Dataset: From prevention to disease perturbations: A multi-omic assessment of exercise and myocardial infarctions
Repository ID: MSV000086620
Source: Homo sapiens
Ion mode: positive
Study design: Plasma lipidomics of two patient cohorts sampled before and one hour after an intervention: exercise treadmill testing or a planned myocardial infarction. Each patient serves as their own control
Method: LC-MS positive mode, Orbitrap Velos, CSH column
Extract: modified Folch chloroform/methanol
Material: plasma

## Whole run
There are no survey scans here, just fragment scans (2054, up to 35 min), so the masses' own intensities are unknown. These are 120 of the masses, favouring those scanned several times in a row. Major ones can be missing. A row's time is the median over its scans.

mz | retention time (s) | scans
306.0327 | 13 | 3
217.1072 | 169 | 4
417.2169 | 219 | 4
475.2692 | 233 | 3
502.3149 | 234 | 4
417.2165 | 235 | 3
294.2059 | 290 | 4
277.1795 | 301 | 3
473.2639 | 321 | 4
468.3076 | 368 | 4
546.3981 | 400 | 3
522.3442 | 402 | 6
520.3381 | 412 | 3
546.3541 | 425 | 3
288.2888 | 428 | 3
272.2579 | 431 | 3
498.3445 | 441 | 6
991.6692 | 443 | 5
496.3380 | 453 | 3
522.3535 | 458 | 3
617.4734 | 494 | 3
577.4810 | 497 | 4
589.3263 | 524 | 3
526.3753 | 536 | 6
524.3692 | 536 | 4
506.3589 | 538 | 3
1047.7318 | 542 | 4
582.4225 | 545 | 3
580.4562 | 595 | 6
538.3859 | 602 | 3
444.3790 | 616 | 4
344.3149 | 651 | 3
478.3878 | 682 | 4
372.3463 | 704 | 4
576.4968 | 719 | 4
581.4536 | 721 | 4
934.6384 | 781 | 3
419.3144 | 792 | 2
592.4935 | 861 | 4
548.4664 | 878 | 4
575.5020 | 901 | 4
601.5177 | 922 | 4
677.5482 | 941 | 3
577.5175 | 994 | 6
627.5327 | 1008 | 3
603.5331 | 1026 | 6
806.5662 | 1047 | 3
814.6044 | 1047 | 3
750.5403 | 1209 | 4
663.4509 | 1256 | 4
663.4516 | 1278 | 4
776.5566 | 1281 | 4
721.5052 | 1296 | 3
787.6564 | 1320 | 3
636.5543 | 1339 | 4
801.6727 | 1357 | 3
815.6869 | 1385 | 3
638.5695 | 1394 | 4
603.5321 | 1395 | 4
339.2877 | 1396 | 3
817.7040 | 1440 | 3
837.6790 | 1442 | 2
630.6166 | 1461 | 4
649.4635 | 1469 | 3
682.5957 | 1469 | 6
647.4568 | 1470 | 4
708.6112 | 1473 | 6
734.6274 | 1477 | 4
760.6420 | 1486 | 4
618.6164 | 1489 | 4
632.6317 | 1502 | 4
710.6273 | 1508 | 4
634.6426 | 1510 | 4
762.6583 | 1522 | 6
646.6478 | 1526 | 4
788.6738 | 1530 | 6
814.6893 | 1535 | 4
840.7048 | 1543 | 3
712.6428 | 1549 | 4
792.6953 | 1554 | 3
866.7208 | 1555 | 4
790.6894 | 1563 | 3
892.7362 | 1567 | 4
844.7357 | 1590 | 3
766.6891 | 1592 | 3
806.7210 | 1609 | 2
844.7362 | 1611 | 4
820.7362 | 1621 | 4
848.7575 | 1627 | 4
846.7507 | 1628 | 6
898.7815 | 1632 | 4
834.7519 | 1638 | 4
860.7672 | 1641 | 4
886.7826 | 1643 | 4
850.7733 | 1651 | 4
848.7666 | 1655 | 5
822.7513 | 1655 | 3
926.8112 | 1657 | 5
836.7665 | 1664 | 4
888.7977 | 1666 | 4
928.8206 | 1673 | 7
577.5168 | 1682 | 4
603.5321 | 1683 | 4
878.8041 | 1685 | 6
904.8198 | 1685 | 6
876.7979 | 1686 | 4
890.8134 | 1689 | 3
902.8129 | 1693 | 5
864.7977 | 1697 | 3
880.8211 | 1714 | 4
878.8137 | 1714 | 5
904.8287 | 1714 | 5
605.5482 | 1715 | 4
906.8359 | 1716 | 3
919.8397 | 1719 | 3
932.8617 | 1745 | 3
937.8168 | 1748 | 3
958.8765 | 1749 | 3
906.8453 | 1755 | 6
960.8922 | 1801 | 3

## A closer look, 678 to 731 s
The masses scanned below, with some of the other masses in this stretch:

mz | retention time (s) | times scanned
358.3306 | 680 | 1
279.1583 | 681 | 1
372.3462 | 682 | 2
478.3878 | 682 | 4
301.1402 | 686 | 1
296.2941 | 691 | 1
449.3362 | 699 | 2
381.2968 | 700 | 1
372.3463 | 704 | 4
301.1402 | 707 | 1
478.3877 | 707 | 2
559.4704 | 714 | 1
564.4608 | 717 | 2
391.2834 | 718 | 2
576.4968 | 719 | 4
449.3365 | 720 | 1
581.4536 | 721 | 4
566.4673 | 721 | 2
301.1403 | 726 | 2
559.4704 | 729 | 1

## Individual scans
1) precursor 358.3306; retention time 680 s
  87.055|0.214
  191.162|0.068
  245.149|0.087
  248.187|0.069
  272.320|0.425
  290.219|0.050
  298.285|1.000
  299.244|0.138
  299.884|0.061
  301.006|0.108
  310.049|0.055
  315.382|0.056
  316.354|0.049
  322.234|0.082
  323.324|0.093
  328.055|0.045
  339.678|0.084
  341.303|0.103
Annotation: Composition C21H44NO3+; not identified further. Estimated probability 0.93.

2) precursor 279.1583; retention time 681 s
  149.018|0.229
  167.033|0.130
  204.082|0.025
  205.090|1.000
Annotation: Likely formula C16H22O4 ([M+H]+, ion C16H23O4+). Some main peaks are unassigned, so the spectrum may be mixed.

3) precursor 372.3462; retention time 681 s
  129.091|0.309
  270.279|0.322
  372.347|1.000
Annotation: Composition C22H46NO3+; not identified further. This scan alone may not settle the call. Estimated probability 0.91.
Peak formulas, by exact mass: 129.091 C7H13O2+ | 270.279 C17H36NO+ | 372.347 C22H46NO3+ precursor

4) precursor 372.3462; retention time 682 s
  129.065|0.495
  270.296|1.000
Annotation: Ion formula probably C22H46NO3+. This scan alone may not settle the call. Some main peaks are unassigned, so the spectrum may be mixed.

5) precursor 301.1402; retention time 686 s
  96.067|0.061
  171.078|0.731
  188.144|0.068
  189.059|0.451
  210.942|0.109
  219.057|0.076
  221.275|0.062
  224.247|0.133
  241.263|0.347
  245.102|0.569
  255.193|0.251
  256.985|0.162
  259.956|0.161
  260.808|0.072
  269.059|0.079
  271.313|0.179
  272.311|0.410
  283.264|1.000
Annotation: Ion formula probably C16H22NaO4+. This ion alone may not settle the call.

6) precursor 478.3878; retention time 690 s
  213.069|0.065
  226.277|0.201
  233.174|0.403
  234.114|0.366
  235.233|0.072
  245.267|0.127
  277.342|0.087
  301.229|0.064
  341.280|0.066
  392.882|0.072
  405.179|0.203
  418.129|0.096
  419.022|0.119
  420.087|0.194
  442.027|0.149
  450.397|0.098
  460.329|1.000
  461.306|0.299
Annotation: Ion formula probably C29H52NO4+. Some main peaks are unassigned, so the spectrum may be mixed.

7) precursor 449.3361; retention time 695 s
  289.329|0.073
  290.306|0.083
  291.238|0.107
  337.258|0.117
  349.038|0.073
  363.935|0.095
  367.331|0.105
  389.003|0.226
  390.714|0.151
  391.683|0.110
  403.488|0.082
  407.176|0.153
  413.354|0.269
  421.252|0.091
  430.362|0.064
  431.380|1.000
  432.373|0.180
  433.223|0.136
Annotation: Ion formula probably C26H45N2O4+. This scan alone may not settle the call. Some main peaks are unassigned, so the spectrum may be mixed.

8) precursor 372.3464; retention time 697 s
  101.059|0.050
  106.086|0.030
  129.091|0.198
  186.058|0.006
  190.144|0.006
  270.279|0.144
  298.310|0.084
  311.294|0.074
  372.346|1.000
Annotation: Ion formula probably C22H46NO3+. This scan alone may not settle the call. Estimated probability 0.76.
Peak formulas, by exact mass: 101.059 C5H9O2+ | 106.086 C4H12NO2+ | 129.091 C7H13O2+ | 270.279 C17H36NO+ | 298.310 C19H40NO+ loss of C3H6O2 | 311.294 C20H39O2+ loss of C2H7NO | 372.346 C22H46NO3+ precursor

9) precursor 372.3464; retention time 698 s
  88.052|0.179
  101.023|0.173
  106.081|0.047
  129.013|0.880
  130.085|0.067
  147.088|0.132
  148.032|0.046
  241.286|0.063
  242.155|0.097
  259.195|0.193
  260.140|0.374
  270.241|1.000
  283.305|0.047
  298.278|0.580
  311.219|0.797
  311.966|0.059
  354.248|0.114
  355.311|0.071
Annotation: Ion formula probably C22H46NO3+. Some main peaks are unassigned, so the spectrum may be mixed.

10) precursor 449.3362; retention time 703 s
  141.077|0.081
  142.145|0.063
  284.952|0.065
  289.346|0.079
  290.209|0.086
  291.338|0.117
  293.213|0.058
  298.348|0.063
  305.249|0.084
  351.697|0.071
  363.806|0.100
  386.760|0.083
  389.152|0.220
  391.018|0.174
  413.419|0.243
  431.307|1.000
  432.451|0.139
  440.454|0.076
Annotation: Ion formula probably C26H45N2O4+. This scan alone may not settle the call.

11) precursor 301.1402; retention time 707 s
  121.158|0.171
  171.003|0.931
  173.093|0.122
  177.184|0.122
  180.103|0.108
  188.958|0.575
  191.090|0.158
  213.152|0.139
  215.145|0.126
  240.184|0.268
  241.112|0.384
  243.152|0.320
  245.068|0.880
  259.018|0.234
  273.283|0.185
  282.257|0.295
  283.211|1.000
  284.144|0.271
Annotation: Ion formula probably C16H22NaO4+.

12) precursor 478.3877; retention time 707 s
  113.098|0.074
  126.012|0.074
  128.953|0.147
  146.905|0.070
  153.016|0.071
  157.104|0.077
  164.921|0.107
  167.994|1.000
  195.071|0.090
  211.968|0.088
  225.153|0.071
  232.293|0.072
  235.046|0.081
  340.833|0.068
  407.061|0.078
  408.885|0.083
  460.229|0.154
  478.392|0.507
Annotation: Ion formula probably C29H52NO4+. This scan alone may not settle the call.

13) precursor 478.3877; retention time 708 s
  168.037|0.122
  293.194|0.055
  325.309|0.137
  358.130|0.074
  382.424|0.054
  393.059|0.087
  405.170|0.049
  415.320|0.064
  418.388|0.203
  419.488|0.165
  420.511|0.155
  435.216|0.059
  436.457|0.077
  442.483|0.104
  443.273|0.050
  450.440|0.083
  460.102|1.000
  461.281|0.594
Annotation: Ion formula probably C29H52NO4+. This scan alone may not settle the call. Some main peaks are unassigned, so the spectrum may be mixed.

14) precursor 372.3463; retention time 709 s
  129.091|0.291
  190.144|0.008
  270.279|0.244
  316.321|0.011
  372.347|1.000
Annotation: Ion formula probably C22H46NO3+. This scan alone may not settle the call. Estimated probability 0.78.
Peak formulas, by exact mass: 129.091 C7H13O2+ | 270.279 C17H36NO+ | 372.347 C22H46NO3+ precursor

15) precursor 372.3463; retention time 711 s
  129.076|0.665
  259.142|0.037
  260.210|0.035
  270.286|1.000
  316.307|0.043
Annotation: Ion formula probably C22H46NO3+. This scan alone may not settle the call. Some main peaks are unassigned, so the spectrum may be mixed.

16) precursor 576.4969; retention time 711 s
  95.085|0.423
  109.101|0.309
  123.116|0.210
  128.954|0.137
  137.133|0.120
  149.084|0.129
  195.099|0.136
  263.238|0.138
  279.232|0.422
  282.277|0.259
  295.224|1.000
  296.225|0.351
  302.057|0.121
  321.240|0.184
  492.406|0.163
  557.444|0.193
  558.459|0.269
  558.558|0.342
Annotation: Ion formula probably C36H66NO4+.

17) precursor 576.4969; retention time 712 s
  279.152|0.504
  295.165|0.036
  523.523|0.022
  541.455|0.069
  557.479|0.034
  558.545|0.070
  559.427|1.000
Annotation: Ion formula probably C36H66NO4+. This scan alone may not settle the call. Some main peaks are unassigned, so the spectrum may be mixed.

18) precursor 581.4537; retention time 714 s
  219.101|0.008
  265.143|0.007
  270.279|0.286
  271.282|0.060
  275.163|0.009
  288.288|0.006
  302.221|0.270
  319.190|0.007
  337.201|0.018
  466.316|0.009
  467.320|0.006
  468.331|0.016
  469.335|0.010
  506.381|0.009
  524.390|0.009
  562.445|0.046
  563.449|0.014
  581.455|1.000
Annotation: Ion formula probably C36H62NaO4+. This ion alone may not settle the call.

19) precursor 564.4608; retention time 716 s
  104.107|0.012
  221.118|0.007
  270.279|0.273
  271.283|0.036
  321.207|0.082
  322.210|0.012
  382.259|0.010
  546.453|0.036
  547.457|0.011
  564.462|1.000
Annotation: Ion C34H62NO5+; neutral C34H61NO5, RDBE 5; structure open.
Peak formulas, by exact mass: 104.107 C5H14NO+ | 270.279 C17H36NO+ | 321.207 C19H29O4+ | 546.453 C34H60NO4+ loss of H2O | 564.462 C34H62NO5+ precursor

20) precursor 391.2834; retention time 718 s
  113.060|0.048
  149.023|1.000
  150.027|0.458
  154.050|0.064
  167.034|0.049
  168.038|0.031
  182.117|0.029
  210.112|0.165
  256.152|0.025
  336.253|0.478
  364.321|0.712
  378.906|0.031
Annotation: Likely formula C24H38O4 ([M+H]+, ion C24H39O4+). Some main peaks are unassigned, so the spectrum may be mixed.

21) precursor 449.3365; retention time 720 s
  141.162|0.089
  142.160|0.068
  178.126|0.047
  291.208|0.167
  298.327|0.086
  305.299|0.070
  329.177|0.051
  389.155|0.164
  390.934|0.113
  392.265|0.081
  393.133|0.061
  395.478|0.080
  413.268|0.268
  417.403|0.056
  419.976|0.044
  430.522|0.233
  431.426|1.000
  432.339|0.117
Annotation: Ion formula probably C26H45N2O4+. This scan alone may not settle the call. Some main peaks are unassigned, so the spectrum may be mixed.

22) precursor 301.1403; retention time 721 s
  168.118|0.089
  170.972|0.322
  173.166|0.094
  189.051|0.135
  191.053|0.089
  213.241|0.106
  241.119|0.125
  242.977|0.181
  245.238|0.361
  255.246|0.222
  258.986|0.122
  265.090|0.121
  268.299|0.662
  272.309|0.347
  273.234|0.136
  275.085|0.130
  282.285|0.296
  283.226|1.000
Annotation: Composition C16H22NaO4+; not identified further. This scan alone may not settle the call.

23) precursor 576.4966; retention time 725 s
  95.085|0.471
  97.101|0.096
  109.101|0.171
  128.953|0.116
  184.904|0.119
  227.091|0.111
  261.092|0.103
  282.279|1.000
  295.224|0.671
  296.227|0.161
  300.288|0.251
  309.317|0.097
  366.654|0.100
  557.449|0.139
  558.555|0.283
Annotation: Ion formula probably C36H66NO4+. This scan alone may not settle the call. Estimated probability 0.82.
Peak formulas, by exact mass: 95.085 C7H11+ | 97.101 C7H13+ | 109.101 C8H13+ | 282.279 C18H36NO+ | 300.288 C18H38NO2+

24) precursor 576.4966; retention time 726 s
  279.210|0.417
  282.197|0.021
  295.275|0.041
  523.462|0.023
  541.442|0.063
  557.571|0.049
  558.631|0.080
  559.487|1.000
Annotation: Composition C36H66NO4+; not identified further. This scan alone may not settle the call. Some main peaks are unassigned, so the spectrum may be mixed.

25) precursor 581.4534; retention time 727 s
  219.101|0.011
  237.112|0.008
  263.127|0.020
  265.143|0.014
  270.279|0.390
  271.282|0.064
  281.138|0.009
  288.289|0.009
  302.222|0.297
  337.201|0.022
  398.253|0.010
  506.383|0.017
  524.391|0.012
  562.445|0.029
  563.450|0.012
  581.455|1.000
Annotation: Ion formula probably C36H62NaO4+. This ion alone may not settle the call.

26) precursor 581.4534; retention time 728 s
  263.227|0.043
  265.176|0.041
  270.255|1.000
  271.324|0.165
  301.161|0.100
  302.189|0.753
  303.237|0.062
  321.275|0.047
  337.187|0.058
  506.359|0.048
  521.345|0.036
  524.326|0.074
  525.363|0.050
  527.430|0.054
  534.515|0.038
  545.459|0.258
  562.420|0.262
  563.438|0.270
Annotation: Ion formula probably C36H62NaO4+. This ion alone may not settle the call.

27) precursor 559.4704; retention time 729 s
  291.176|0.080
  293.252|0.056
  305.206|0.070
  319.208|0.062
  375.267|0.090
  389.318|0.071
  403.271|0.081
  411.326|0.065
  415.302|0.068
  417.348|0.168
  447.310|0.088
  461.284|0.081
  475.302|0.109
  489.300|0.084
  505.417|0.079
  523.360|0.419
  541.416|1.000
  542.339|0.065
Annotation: Ion formula probably C36H63O4+. This ion alone may not settle the call. Some main peaks are unassigned, so the spectrum may be mixed.

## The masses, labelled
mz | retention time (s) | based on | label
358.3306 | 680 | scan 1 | C21H44NO3+
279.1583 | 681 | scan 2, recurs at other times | probably C16H22O4 [M+H]+ (the spectrum may be mixed) (perhaps background, or a peak's tail)
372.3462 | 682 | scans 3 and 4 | probably C22H46NO3+
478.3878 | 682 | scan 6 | tentatively C29H52NO4+ (the spectrum may be mixed)
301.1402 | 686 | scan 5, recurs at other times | tentatively C16H22NaO4+ (perhaps background, or a peak's tail)
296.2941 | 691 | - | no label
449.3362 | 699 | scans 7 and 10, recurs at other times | tentatively C26H45N2O4+ (the spectrum may be mixed) (perhaps background, or a peak's tail)
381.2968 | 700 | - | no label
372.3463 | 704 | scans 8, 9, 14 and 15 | tentatively C22H46NO3+
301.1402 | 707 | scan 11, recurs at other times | tentatively C16H22NaO4+ (perhaps background, or a peak's tail)
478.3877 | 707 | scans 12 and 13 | tentatively C29H52NO4+
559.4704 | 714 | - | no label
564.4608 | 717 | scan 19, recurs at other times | C34H62NO5+ (perhaps background, or a peak's tail)
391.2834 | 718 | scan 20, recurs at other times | probably C24H38O4 [M+H]+ (the spectrum may be mixed) (perhaps background, or a peak's tail)
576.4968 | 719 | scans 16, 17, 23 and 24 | tentatively C36H66NO4+
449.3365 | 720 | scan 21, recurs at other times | tentatively C26H45N2O4+ (the spectrum may be mixed) (perhaps background, or a peak's tail)
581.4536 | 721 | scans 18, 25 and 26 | tentatively C36H62NaO4+
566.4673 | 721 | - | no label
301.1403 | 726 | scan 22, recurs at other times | probably C16H22NaO4+ (perhaps background, or a peak's tail)
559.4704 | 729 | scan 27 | tentatively C36H63O4+ (the spectrum may be mixed)